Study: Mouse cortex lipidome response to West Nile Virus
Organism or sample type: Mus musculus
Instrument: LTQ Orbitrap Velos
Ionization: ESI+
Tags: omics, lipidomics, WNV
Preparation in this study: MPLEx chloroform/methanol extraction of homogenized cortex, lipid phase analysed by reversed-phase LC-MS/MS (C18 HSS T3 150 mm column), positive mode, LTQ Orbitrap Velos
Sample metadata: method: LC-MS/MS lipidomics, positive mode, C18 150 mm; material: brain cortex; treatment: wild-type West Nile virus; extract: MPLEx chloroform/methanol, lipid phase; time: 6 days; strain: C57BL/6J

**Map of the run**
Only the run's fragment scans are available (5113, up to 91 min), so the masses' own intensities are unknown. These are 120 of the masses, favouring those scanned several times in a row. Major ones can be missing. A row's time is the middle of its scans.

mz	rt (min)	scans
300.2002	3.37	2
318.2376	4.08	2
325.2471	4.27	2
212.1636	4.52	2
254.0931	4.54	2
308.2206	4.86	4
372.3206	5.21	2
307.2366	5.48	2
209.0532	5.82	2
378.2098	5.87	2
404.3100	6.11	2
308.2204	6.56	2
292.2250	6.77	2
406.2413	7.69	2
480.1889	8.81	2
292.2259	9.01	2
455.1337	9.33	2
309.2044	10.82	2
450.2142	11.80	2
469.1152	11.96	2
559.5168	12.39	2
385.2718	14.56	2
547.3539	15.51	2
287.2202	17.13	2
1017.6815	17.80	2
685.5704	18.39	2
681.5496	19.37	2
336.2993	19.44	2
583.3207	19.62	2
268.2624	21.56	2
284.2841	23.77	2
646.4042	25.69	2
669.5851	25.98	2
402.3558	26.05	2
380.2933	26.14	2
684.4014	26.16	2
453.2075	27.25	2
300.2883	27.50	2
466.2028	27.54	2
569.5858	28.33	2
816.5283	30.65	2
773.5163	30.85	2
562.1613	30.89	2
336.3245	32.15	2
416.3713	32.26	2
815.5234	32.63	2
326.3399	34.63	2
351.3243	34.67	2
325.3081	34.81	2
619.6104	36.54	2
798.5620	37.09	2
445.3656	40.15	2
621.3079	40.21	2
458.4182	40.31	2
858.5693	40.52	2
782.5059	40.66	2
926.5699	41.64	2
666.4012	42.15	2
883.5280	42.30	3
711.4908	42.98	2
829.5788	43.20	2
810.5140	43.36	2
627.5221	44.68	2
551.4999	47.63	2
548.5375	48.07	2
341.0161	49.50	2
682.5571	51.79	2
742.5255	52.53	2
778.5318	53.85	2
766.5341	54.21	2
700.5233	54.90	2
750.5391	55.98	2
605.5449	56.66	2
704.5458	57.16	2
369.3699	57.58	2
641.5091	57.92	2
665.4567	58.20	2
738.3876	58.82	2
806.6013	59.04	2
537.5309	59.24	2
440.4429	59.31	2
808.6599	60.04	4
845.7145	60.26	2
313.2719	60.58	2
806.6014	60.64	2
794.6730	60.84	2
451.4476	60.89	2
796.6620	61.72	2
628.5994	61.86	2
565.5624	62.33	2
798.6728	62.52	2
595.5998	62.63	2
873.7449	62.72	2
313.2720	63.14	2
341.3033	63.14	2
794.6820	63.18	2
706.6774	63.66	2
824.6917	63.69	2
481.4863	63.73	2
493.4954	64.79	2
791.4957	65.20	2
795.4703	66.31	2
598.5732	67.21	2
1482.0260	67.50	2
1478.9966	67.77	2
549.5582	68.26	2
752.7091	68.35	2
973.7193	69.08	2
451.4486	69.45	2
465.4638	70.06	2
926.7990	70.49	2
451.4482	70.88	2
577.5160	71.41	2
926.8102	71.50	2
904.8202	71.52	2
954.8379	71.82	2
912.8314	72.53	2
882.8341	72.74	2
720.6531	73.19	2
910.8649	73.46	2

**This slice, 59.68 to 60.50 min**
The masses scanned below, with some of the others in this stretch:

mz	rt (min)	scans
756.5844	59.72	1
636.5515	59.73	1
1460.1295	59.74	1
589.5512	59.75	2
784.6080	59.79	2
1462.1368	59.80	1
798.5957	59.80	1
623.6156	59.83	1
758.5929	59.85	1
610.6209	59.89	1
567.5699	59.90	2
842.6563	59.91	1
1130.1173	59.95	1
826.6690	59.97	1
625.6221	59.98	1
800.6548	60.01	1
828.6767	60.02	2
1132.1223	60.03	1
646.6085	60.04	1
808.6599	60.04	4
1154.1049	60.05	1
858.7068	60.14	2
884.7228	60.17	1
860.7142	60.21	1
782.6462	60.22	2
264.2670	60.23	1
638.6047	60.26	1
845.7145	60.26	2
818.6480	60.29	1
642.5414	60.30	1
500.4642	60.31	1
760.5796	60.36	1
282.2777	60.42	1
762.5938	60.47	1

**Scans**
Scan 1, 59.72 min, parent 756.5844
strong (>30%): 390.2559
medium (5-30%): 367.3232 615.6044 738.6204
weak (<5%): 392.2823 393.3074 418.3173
Tentatively the lipid PE O-38:3 (C43H82NO7P, [M+H]+). A better scan would help confirm this.
Peaks:
- m/z 367.3232 C26H41N+•
- m/z 615.6044 C42H79O2+

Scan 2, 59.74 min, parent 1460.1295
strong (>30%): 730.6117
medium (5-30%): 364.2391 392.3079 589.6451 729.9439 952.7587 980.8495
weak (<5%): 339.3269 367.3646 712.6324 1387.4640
Ion formula probably C82H161N2O14P2+. This ion alone may not settle the call. Much of the strong signal is not assigned to this ion.

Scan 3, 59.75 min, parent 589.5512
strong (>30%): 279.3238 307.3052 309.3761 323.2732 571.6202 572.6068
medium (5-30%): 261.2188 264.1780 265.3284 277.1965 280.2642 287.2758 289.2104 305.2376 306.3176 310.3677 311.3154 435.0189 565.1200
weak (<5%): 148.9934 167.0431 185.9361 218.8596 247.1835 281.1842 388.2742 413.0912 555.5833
Ion formula probably C39H73O3+. A better scan would help confirm this.

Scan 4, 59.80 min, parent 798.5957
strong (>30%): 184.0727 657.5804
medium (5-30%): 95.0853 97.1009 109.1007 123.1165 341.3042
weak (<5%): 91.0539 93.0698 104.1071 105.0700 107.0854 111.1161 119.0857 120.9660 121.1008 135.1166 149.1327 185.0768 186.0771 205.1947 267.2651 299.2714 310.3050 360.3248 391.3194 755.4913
Composition C45H85NO8P+; not identified further. Class: Glycerophospholipids.
Peaks:
- m/z 93.0698 C7H9+
- m/z 95.0853 C7H11+
- m/z 97.1009 C7H13+
- m/z 107.0854 C8H11+
- m/z 109.1007 C8H13+
- m/z 121.1008 C9H13+
- m/z 123.1165 C9H15+
- m/z 135.1166 C10H15+
- m/z 184.0727 C5H15NO4P+
- m/z 205.1947 C15H25+
- m/z 341.3042 C21H41O3+
- m/z 360.3248 C24H42NO+
- m/z 657.5804 C43H77O4+

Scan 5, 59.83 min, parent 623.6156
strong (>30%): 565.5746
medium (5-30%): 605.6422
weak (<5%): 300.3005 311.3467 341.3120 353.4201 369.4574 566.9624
Likely inorganic or metal-containing ion. A better scan would help confirm this.

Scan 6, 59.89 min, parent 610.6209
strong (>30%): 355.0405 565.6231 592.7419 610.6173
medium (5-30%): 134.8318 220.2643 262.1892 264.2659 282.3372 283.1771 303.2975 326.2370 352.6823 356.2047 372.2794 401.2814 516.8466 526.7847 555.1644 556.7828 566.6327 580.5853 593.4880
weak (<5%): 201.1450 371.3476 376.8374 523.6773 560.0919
Likely siloxane background ion. A better scan would help confirm this.

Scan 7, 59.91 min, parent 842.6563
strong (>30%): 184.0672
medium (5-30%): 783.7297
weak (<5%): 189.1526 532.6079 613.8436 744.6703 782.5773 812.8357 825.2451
Ion formula probably C48H93NO8P+. Much of the strong signal is not assigned to this ion.

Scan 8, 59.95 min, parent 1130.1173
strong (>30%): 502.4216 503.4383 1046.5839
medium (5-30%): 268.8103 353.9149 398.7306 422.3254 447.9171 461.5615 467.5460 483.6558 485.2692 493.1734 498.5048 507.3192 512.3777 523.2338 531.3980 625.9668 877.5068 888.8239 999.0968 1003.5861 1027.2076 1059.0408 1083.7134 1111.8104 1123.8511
Composition C72H145N4O4+; not identified further. This ion alone may not settle the call.

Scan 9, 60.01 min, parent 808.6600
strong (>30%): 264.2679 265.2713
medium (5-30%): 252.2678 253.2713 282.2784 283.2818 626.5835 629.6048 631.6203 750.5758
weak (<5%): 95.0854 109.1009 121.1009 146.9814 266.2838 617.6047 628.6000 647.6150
The fragments point to hexosylceramide: HexCer 18:1;O2/24:2, C48H89NO8, [M+H]+. Double-bond positions are not determined.
Peaks:
- m/z 252.2678 C17H34N+
- m/z 264.2679 C18H34N+
- m/z 282.2784 C18H36NO+
- m/z 626.5835 C42H76NO2+
- m/z 629.6048 C39H81O5+

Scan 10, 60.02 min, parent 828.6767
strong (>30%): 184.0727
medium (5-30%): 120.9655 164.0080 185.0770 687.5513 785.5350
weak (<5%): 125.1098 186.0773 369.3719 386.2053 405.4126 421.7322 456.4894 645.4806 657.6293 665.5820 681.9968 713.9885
Lipid: PC O-40:2 (C48H94NO7P, [M+H]+).
Peaks:
- m/z 184.0727 C5H15NO4P+

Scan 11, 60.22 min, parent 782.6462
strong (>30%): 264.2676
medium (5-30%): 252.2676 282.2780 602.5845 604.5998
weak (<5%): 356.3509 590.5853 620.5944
Level 3: HexCer 18:1;O2/22:1 | C46H87NO8 | [M+H]+.
Peaks:
- m/z 252.2676 C17H34N+
- m/z 264.2676 C18H34N+
- m/z 282.2780 C18H36NO+
- m/z 602.5845 C40H76NO2+
- m/z 604.5998 C40H78NO2+

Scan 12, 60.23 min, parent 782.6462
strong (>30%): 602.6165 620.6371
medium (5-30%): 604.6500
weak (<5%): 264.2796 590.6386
Composition C46H88NO8+; not identified further. A better scan would help confirm this.

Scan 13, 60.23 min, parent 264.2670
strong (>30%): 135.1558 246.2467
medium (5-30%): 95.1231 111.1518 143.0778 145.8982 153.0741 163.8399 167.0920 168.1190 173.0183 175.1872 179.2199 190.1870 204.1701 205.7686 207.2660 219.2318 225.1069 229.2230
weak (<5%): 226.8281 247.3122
Ion formula probably C18H34N+. This ion alone may not settle the call.

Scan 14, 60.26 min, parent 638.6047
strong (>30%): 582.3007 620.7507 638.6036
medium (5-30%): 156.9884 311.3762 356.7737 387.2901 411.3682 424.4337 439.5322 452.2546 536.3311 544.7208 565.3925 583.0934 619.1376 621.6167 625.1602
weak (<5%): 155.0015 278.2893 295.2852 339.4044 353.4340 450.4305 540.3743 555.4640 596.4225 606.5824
Ion formula probably C40H80NO4+. Much of the strong signal is not assigned to this ion.

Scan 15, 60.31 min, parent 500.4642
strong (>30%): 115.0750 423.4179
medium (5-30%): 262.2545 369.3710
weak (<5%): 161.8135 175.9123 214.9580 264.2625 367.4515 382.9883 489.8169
Composition C30H62NO4+; not identified further.
Peaks:
- m/z 115.0750 C6H11O2+
- m/z 369.3710 C24H49O2+
- m/z 423.4179 C28H55O2+ loss of C2H7NO2

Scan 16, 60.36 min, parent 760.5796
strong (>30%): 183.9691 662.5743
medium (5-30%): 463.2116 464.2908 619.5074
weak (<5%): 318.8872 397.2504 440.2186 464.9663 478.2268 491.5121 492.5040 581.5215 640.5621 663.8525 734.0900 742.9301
Ion formula probably C42H83NO8P+. A better scan would help confirm this. Much of the strong signal is not assigned to this ion.

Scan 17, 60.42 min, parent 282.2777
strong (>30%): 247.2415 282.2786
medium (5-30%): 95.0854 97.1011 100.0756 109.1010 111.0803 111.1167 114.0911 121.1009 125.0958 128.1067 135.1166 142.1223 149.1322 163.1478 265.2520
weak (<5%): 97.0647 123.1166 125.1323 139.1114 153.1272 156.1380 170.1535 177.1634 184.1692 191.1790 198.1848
Tentatively the lipid FA 18:1 amide (C18H35NO, [M+H]+).
Peaks:
- m/z 95.0854 C7H11+
- m/z 97.0647 C6H9O+
- m/z 97.1011 C7H13+
- m/z 100.0756 C5H10NO+
- m/z 109.1010 C8H13+
- m/z 111.0803 C7H11O+
- m/z 111.1167 C8H15+
- m/z 114.0911 C6H12NO+
- m/z 121.1009 C9H13+
- m/z 123.1166 C9H15+
- m/z 125.0958 C8H13O+
- m/z 125.1323 C9H17+
- m/z 128.1067 C7H14NO+
- m/z 135.1166 C10H15+
- m/z 139.1114 C9H15O+
- m/z 142.1223 C8H16NO+
- m/z 149.1322 C11H17+
- m/z 153.1272 C10H17O+
- m/z 156.1380 C9H18NO+
- m/z 170.1535 C10H20NO+
- m/z 184.1692 C11H22NO+ loss of C7H14
- m/z 198.1848 C12H24NO+ loss of C6H12
- m/z 247.2415 C18H31+ loss of H2O + NH3
- m/z 265.2520 C18H33O+ loss of NH3
- m/z 282.2786 C18H36NO+ precursor

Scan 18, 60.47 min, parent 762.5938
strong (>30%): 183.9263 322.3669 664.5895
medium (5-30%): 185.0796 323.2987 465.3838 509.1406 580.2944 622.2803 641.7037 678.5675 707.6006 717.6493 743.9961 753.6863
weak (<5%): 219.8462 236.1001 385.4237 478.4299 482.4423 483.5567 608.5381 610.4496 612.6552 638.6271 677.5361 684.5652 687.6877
Ion formula probably C42H85NO8P+. A better scan would help confirm this.

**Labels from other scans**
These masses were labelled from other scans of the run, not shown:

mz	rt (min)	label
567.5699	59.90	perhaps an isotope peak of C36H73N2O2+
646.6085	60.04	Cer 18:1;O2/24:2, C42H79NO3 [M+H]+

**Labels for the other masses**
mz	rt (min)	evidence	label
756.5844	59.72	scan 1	tentatively PE O-38:3, C43H82NO7P [M+H]+
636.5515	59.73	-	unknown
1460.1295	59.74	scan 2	tentatively C82H161N2O14P2+ (the spectrum may be mixed)
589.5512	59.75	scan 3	tentatively C39H73O3+
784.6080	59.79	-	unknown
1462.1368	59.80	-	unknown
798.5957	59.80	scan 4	C45H85NO8P+
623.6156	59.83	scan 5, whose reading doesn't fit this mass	unknown
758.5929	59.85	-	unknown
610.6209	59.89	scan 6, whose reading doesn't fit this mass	unknown
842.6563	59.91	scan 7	tentatively C48H93NO8P+ (the spectrum may be mixed)
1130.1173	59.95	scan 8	probably C72H145N4O4+
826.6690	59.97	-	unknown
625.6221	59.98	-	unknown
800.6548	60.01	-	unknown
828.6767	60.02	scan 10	PC O-40:2, C48H94NO7P [M+H]+
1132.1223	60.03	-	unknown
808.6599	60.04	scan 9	HexCer 18:1;O2/24:2, C48H89NO8 [M+H]+
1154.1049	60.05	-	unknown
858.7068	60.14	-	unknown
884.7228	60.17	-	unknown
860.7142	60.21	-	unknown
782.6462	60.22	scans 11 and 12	HexCer 18:1;O2/22:1, C46H87NO8 [M+H]+
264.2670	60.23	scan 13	tentatively C18H34N+
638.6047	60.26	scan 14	tentatively C40H80NO4+ (the spectrum may be mixed)
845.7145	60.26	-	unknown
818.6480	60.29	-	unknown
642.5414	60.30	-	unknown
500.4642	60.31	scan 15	C30H62NO4+
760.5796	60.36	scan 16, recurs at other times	tentatively C42H83NO8P+ (the spectrum may be mixed) (perhaps background, or a peak's tail)
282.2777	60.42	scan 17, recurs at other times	tentatively FA 18:1 amide, C18H35NO [M+H]+, usually a lab contaminant (perhaps background, or a peak's tail)
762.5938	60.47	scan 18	tentatively C42H85NO8P+